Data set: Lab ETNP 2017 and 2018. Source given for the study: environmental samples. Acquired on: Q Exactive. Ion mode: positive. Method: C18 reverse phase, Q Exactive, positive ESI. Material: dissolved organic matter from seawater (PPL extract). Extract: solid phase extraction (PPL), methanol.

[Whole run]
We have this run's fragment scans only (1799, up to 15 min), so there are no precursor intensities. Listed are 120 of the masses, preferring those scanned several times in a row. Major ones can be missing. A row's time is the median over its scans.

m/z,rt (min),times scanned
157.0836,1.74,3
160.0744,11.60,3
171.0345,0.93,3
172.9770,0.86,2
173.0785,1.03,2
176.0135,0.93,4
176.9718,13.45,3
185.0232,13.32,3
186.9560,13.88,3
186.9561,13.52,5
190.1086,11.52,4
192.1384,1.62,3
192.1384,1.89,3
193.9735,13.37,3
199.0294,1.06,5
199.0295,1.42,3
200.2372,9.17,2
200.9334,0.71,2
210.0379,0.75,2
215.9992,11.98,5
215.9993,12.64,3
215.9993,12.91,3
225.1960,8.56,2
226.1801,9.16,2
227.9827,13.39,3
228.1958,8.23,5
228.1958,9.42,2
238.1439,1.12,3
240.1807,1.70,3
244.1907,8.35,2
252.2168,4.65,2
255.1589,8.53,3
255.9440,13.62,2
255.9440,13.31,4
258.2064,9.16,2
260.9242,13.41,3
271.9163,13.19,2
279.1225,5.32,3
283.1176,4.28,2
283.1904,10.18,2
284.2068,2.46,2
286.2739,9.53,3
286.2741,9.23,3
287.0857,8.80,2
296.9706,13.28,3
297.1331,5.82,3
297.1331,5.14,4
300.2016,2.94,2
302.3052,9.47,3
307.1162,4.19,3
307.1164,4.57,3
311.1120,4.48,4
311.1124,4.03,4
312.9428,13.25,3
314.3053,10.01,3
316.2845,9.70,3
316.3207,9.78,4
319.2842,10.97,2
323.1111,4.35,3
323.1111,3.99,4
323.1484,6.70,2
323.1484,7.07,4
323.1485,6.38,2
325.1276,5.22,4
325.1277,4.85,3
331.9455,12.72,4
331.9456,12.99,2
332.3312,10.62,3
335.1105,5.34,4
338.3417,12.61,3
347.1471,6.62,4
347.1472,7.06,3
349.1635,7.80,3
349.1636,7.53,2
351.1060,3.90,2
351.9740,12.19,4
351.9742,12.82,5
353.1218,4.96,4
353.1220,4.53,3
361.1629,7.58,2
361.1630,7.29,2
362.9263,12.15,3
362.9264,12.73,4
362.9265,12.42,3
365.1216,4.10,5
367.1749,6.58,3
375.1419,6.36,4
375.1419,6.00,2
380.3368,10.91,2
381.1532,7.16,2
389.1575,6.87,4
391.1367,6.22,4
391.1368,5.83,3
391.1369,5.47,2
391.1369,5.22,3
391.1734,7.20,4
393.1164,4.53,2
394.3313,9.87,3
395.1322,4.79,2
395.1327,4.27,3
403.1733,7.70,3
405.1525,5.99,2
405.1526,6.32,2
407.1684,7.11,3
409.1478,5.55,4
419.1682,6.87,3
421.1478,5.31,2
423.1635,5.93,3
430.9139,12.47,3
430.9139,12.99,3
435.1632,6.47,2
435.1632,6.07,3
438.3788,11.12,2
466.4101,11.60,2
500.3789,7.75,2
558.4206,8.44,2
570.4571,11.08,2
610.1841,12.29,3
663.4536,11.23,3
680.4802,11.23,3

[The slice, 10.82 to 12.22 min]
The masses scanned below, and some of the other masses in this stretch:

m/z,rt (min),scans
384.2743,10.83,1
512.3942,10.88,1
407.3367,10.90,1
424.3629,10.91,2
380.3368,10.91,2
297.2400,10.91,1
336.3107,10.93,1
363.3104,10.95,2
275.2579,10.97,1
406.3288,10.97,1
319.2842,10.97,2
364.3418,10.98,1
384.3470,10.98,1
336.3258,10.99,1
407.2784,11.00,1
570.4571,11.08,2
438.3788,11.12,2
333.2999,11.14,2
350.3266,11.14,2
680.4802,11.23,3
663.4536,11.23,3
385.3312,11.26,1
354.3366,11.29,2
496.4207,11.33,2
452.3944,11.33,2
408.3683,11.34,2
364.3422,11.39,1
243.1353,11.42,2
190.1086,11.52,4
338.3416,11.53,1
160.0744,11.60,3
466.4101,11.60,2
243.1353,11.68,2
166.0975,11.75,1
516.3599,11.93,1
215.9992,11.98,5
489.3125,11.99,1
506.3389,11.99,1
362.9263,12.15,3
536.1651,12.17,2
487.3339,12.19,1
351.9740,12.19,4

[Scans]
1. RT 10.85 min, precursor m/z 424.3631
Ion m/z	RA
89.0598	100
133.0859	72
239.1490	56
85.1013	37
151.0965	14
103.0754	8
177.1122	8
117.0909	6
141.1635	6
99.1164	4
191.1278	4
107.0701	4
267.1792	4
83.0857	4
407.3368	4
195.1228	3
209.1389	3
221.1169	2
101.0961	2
Likely Laureth-5, CCCCCCCCCCCCOCCOCCOCCOCCOCCO or a close isomer (C22H46O6, [M+NH4]+). Estimated probability 0.80. Likely class: Organooxygen compounds.
Fragment ions:
m/z 239.1490 C10H23O6+
m/z 191.1278 C9H19O4+
m/z 151.0965 C6H15O4+
m/z 141.1635 C10H21+
m/z 117.0909 C6H13O2+
m/z 107.0701 C4H11O3+
m/z 103.0754 C5H11O2+
m/z 99.1164 C7H15+
m/z 85.1013 C6H13+

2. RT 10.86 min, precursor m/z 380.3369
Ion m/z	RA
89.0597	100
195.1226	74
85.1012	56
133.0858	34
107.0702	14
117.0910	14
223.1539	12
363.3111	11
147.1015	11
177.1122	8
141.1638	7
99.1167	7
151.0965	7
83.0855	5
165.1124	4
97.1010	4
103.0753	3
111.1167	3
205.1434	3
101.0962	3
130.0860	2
Likely 3,6,9,12-Tetraoxatetracosan-1-ol, CCCCCCCCCCCCOCCOCCOCCOCCO or a close isomer (C20H42O5, [M+NH4]+). Estimated probability 0.81. Likely class: Organooxygen compounds.
Fragment ions:
m/z 363.3111 C20H43O5+
m/z 223.1539 C10H23O5+
m/z 195.1226 C8H19O5+
m/z 165.1124 C7H17O4+
m/z 151.0965 C6H15O4+
m/z 147.1015 C7H15O3+
m/z 141.1638 C10H21+
m/z 117.0910 C6H13O2+
m/z 107.0702 C4H11O3+
m/z 99.1167 C7H15+
m/z 85.1012 C6H13+
m/z 83.0855 C6H11+

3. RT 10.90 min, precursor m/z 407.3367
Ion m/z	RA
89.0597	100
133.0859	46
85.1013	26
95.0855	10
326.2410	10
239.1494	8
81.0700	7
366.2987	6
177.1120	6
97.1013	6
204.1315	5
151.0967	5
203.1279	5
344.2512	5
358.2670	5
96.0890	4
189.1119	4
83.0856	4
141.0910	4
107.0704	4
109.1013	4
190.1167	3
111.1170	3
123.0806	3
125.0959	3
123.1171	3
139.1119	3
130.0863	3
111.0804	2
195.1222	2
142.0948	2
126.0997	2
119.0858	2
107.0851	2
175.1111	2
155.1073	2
Comes out with scan 1, and together they fit one molecule, C22H46O6, as [M+NH4]+ there and [M+H]+ here. Likely Laureth-5, CCCCCCCCCCCCOCCOCCOCCOCCOCCO or a close isomer (C22H46O6, [M+H]+). Estimated probability 0.70. Likely class: Organooxygen compounds.
Fragment ions:
m/z 239.1494 C10H23O6+
m/z 203.1279 C10H19O4+
m/z 189.1119 C9H17O4+
m/z 151.0967 C6H15O4+
m/z 141.0910 C8H13O2+
m/z 97.1013 C7H13+
m/z 95.0855 C7H11+
m/z 85.1013 C6H13+
m/z 83.0856 C6H11+
m/z 81.0700 C6H9+

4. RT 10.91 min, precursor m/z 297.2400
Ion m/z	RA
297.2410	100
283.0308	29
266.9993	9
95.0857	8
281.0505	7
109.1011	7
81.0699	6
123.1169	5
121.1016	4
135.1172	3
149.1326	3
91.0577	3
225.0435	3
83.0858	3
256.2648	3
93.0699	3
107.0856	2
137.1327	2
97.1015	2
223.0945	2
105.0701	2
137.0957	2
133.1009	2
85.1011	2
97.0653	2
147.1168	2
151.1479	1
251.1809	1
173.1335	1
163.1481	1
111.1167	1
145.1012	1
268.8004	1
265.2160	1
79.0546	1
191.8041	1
By mass alone: 97.1015 C7H13+, 97.0653 C6H9O+, 95.0857 C7H11+, 93.0699 C7H9+, 85.1011 C6H13+, 83.0858 C6H11+, 81.0699 C6H9+.

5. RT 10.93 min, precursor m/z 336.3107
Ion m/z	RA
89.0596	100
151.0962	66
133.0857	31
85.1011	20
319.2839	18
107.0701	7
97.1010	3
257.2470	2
Likely Triethylene Glycol Monododecyl Ether, CCCCCCCCCCCCOCCOCCOCCO or a close isomer (C18H38O4, [M+NH4]+). Estimated probability 0.72. Likely class: Organooxygen compounds.
Fragment ions:
m/z 319.2839 C18H39O4+
m/z 151.0962 C6H15O4+
m/z 107.0701 C4H11O3+
m/z 85.1011 C6H13+

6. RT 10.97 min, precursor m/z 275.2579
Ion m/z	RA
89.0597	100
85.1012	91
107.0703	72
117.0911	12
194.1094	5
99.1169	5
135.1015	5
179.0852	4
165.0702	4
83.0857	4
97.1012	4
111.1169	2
Likely formula C16H34O3 ([M+H]+, ion C16H35O3+). Estimated probability 0.97. Likely class: Organooxygen compounds.
Candidates for C16H34O3 [M+H]+, with the chance of each:
54% 2-(2-dodecoxyethoxy)ethanol, CCCCCCCCCCCCOCCOCCO
46% something else
Fragment ions:
m/z 135.1015 C6H15O3+
m/z 117.0911 C6H13O2+
m/z 107.0703 C4H11O3+
m/z 99.1169 C7H15+
m/z 85.1012 C6H13+

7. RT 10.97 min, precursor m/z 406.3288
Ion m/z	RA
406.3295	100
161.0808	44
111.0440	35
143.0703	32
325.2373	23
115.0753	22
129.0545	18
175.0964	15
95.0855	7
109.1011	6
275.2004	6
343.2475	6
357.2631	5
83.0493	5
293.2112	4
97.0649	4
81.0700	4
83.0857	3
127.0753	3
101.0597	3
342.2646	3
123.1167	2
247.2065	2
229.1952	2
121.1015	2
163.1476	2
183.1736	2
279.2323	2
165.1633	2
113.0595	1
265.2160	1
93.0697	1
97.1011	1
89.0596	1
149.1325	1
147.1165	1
By mass alone: 161.0808 C7H13O4+, 143.0703 C7H11O3+, 129.0545 C6H9O3+, 127.0753 C7H11O2+, 115.0753 C6H11O2+, 111.0440 C6H7O2+, 109.1011 C8H13+, 101.0597 C5H9O2+, 97.0649 C6H9O+, 95.0855 C7H11+, 83.0857 C6H11+, 83.0493 C5H7O+, 81.0700 C6H9+.

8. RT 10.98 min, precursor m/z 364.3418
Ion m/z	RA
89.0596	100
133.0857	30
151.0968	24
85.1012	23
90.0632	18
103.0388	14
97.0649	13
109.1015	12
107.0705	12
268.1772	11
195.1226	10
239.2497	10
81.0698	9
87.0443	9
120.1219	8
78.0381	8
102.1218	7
[M+NH4]+ of C20H42O4; a weak lead is 2-[2-(2-tetradecoxyethoxy)ethoxy]ethanol, CCCCCCCCCCCCCCOCCOCCOCCO or something close to it. Estimated probability 0.52. Likely class: Organooxygen compounds.
Candidates for C20H42O4 [M+NH4]+, with the chance of each:
47% 2-[2-(2-tetradecoxyethoxy)ethoxy]ethanol, CCCCCCCCCCCCCCOCCOCCOCCO
53% something else
Fragment ions:
m/z 151.0968 C6H15O4+
m/z 109.1015 C8H13+
m/z 107.0705 C4H11O3+
m/z 103.0388 C4H7O3+
m/z 97.0649 C6H9O+
m/z 87.0443 C4H7O2+
m/z 85.1012 C6H13+
m/z 81.0698 C6H9+

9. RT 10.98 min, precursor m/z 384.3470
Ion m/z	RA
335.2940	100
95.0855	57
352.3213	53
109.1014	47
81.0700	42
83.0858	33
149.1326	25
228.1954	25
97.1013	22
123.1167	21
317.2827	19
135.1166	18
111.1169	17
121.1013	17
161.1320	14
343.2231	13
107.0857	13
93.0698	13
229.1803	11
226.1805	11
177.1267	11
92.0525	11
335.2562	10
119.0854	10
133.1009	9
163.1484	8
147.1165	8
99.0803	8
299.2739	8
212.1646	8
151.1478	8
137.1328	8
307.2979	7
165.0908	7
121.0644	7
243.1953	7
Likely formula C23H45NO3 ([M+H]+, ion C23H46NO3+). Estimated probability 0.73.
Fragment ions:
m/z 352.3213 C22H42NO2+
m/z 335.2940 C22H39O2+
m/z 299.2739 C22H35+
m/z 243.1953 C14H27O3+
m/z 229.1803 C13H25O3+
m/z 228.1954 C13H26NO2+
m/z 226.1805 C13H24NO2+
m/z 212.1646 C12H22NO2+
m/z 177.1267 C12H17O+
m/z 165.0908 C10H13O2+
m/z 163.1484 C12H19+
m/z 161.1320 C12H17+
m/z 151.1478 C11H19+
m/z 149.1326 C11H17+
m/z 147.1165 C11H15+
m/z 137.1328 C10H17+
m/z 135.1166 C10H15+
m/z 133.1009 C10H13+
m/z 123.1167 C9H15+
m/z 121.1013 C9H13+
m/z 121.0644 C8H9O+
m/z 119.0854 C9H11+
m/z 111.1169 C8H15+
m/z 109.1014 C8H13+
m/z 107.0857 C8H11+
m/z 99.0803 C6H11O+
m/z 97.1013 C7H13+
m/z 95.0855 C7H11+
m/z 93.0698 C7H9+
m/z 83.0858 C6H11+
m/z 81.0700 C6H9+

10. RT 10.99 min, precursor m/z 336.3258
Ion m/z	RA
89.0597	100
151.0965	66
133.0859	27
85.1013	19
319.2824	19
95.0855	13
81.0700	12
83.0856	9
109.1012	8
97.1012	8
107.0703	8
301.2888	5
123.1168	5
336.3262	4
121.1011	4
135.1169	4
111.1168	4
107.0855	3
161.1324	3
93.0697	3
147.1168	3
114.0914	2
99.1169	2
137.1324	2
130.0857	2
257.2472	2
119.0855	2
Composition C22H42NO+; not identified further. Possibly formed in the source. Much of the strong signal is not assigned to this ion.

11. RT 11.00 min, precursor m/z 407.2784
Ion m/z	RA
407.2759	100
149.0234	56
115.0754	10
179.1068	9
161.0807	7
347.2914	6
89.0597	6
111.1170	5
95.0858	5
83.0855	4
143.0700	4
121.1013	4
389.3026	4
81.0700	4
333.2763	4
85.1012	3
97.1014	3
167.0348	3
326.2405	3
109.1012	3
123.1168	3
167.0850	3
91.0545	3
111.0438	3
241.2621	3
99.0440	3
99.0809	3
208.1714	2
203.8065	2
Tentative formulas, best first: C24H39O5+, score 0.37. By mass alone: 161.0807 C7H13O4+, 143.0700 C7H11O3+, 123.1168 C9H15+, 121.1013 C9H13+, 115.0754 C6H11O2+, 111.1170 C8H15+, 111.0438 C6H7O2+, 109.1012 C8H13+, 97.1014 C7H13+, 95.0858 C7H11+, 91.0545 C7H7+, 89.0597 C4H9O2+, 85.1012 C6H13+, 83.0855 C6H11+, 81.0700 C6H9+.

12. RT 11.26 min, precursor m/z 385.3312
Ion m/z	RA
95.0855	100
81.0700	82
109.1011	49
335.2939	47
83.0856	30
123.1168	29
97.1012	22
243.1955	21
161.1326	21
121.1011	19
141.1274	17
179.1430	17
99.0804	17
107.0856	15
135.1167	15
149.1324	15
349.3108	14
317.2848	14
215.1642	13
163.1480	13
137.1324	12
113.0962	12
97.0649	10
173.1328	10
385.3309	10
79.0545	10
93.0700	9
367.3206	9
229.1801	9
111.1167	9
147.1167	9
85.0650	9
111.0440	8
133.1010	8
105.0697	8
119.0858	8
Composition C23H45O4+; not identified further. Estimated probability 0.99.
Fragment ions:
m/z 385.3309 C23H45O4+ (precursor)
m/z 367.3206 C23H43O3+
m/z 349.3108 C23H41O2+
m/z 335.2939 C22H39O2+
m/z 317.2848 C22H37O+
m/z 243.1955 C14H27O3+
m/z 229.1801 C13H25O3+
m/z 215.1642 C12H23O3+
m/z 179.1430 C12H19O+
m/z 173.1328 C13H17+
m/z 163.1480 C12H19+
m/z 161.1326 C12H17+
m/z 149.1324 C11H17+
m/z 147.1167 C11H15+
m/z 141.1274 C9H17O+
m/z 137.1324 C10H17+
m/z 135.1167 C10H15+
m/z 133.1010 C10H13+
m/z 123.1168 C9H15+
m/z 121.1011 C9H13+
m/z 119.0858 C9H11+
m/z 113.0962 C7H13O+
m/z 111.1167 C8H15+
m/z 111.0440 C6H7O2+
m/z 109.1011 C8H13+
m/z 107.0856 C8H11+
m/z 105.0697 C8H9+
m/z 99.0804 C6H11O+
m/z 97.1012 C7H13+
m/z 97.0649 C6H9O+
m/z 95.0855 C7H11+
m/z 93.0700 C7H9+
m/z 85.0650 C5H9O+
m/z 83.0856 C6H11+
m/z 81.0700 C6H9+
m/z 79.0545 C6H7+

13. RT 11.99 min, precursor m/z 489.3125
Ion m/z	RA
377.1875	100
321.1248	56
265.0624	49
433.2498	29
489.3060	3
Likely formula C29H45O4P ([M+H]+, ion C29H46O4P+). Estimated probability 0.95. Likely class: Organic phosphoric acids and derivatives.
Fragment ions:
m/z 433.2498 C25H38O4P+
m/z 377.1875 C21H30O4P+
m/z 321.1248 C17H22O4P+
m/z 265.0624 C13H14O4P+

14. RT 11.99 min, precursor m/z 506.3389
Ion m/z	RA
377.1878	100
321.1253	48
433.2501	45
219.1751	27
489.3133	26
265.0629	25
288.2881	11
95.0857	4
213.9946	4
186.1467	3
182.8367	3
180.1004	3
Appears at about the same time as scan 13, and the two masses fit one molecule, C29H45O4P, as [M+H]+ there and [M+NH4]+ here. [M+NH4]+ of C29H45O4P; best candidate, uncertain: bis(2,4-ditert-butylphenyl) methyl phosphate, COP(=O)(Oc1ccc(C(C)(C)C)cc1C(C)(C)C)Oc1ccc(C(C)(C)C)cc1C(C)(C)C. Estimated probability 0.63.
Candidates for C29H45O4P [M+NH4]+, with the chance of each:
63% bis(2,4-ditert-butylphenyl) methyl phosphate, COP(=O)(Oc1ccc(C(C)(C)C)cc1C(C)(C)C)Oc1ccc(C(C)(C)C)cc1C(C)(C)C
37% something else
Fragment ions:
m/z 489.3133 C29H46O4P+
m/z 433.2501 C25H38O4P+
m/z 377.1878 C21H30O4P+
m/z 321.1253 C17H22O4P+
m/z 265.0629 C13H14O4P+
m/z 219.1751 C15H23O+

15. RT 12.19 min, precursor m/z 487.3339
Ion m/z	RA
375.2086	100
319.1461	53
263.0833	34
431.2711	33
Likely formula C30H47O3P ([M+H]+, ion C30H48O3P+). Estimated probability 0.98. Likely class: Benzene and substituted derivatives.
Candidates for C30H47O3P [M+H]+, with the chance of each:
8% CCP(=O)(Oc1ccc(C(C)(C)C)cc1C(C)(C)C)Oc1ccc(C(C)(C)C)cc1C(C)(C)C (in silico)
6% bis(2,4-ditert-butyl-6-methylphenyl) hydrogen phosphite, Cc1cc(C(C)(C)C)cc(C(C)(C)C)c1OP(O)Oc1c(C)cc(C(C)(C)C)cc1C(C)(C)C
4% bis(2,4-ditert-butylphenyl) ethyl phosphite, CCOP(Oc1ccc(C(C)(C)C)cc1C(C)(C)C)Oc1ccc(C(C)(C)C)cc1C(C)(C)C
4% bis(2,6-ditert-butyl-4-methylphenyl) hydrogen phosphite, Cc1cc(C(C)(C)C)c(OP(O)Oc2c(C(C)(C)C)cc(C)cc2C(C)(C)C)c(C(C)(C)C)c1
78% something else
Fragment ions:
m/z 431.2711 C26H40O3P+
m/z 375.2086 C22H32O3P+
m/z 319.1461 C18H24O3P+
m/z 263.0833 C14H16O3P+

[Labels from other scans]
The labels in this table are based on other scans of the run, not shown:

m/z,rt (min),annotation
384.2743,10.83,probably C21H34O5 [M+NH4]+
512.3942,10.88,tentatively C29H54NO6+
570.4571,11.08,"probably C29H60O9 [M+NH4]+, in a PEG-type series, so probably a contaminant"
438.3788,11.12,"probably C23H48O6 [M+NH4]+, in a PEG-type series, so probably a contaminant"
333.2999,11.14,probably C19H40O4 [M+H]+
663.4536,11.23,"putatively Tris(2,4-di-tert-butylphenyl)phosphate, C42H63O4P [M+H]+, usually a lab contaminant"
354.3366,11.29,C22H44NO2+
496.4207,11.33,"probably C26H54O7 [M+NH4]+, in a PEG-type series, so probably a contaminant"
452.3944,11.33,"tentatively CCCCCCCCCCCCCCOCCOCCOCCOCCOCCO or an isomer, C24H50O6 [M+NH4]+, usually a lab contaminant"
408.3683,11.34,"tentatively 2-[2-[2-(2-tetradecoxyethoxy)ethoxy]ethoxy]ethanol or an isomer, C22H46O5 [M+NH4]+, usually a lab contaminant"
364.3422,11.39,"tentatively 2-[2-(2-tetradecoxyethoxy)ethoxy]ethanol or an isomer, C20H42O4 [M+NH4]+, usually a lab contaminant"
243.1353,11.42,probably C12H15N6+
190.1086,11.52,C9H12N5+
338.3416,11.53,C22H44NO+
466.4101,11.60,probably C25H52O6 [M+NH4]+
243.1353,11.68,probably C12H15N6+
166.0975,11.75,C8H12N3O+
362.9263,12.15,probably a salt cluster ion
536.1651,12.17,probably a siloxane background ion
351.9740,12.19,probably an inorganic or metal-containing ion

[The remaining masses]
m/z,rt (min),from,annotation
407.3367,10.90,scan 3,"likely Laureth-5 or an isomer, C22H46O6 [M+H]+, usually a lab contaminant"
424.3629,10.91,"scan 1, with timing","probably [M+NH4]+ of the molecule that gives 407.3367 (likely Laureth-5 or an isomer), usually a lab contaminant"
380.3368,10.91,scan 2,"likely 3,6,9,12-Tetraoxatetracosan-1-ol or an isomer, C20H42O5 [M+NH4]+, usually a lab contaminant"
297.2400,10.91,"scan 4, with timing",probably [M+Na]+ of the molecule that gives 275.2579 (C16H34O3)
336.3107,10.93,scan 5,"likely Triethylene Glycol Monododecyl Ether or an isomer, C18H38O4 [M+NH4]+, usually a lab contaminant"
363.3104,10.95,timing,"probably [M+H]+ of the molecule that gives 380.3368 (likely 3,6,9,12-Tetraoxatetracosan-1-ol or an isomer), usually a lab contaminant"
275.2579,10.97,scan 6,probably C16H34O3 [M+H]+
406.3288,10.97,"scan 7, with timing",probably [M+Na]+ of the molecule that gives 384.3470 (C23H45NO3)
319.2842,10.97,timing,"probably [M+H]+ of the molecule that gives 336.3107 (likely Triethylene Glycol Monododecyl Ether or an isomer), usually a lab contaminant"
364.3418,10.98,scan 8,"tentatively 2-[2-(2-tetradecoxyethoxy)ethoxy]ethanol or an isomer, C20H42O4 [M+NH4]+, usually a lab contaminant"
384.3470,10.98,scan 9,probably C23H45NO3 [M+H]+
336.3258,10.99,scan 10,probably C22H42NO+ (the spectrum may be mixed)
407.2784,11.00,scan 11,unknown
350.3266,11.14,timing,probably [M+NH4]+ of the molecule that gives 333.2999 (C19H40O4)
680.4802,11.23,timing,"probably [M+NH4]+ of the molecule that gives 663.4536 (putatively Tris(2,4-di-tert-butylphenyl)phosphate), usually a lab contaminant"
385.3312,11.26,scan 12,C23H45O4+
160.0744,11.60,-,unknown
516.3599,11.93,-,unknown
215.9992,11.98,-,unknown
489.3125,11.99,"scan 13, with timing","probably [M+H]+ of the molecule that gives 506.3389 (tentatively bis(2,4-ditert-butylphenyl) methyl phosphate), usually a lab contaminant"
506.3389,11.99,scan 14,"tentatively bis(2,4-ditert-butylphenyl) methyl phosphate, C29H45O4P [M+NH4]+, usually a lab contaminant"
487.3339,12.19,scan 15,probably C30H47O3P [M+H]+

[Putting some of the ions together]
- At 10.90 min, 2 masses probably come from one molecule, likely Laureth-5 or an isomer (C22H46O6), usually a lab contaminant: 407.3367 [M+H]+ and 424.3629 [M+NH4]+.
- At 10.91 min, 2 masses probably come from one molecule, likely 3,6,9,12-Tetraoxatetracosan-1-ol or an isomer (C20H42O5), usually a lab contaminant: 380.3368 [M+NH4]+ and 363.3104 [M+H]+.
- At 10.93 min, 2 masses probably come from one molecule, likely Triethylene Glycol Monododecyl Ether or an isomer (C18H38O4), usually a lab contaminant: 336.3107 [M+NH4]+ and 319.2842 [M+H]+.
- At 10.97 min, 2 masses probably come from one molecule, C16H34O3: 275.2579 [M+H]+ and 297.2400 [M+Na]+.
- At 10.98 min, 2 masses probably come from one molecule, C23H45NO3: 384.3470 [M+H]+ and 406.3288 [M+Na]+.
- At 11.14 min, 2 masses probably come from one molecule, C19H40O4: 333.2999 [M+H]+ and 350.3266 [M+NH4]+.
- At 11.23 min, 2 masses probably come from one molecule, putatively Tris(2,4-di-tert-butylphenyl)phosphate (C42H63O4P), usually a lab contaminant: 663.4536 [M+H]+ and 680.4802 [M+NH4]+.
- At 11.99 min, 2 masses probably come from one molecule, tentatively bis(2,4-ditert-butylphenyl) methyl phosphate (C29H45O4P), usually a lab contaminant: 506.3389 [M+NH4]+ and 489.3125 [M+H]+.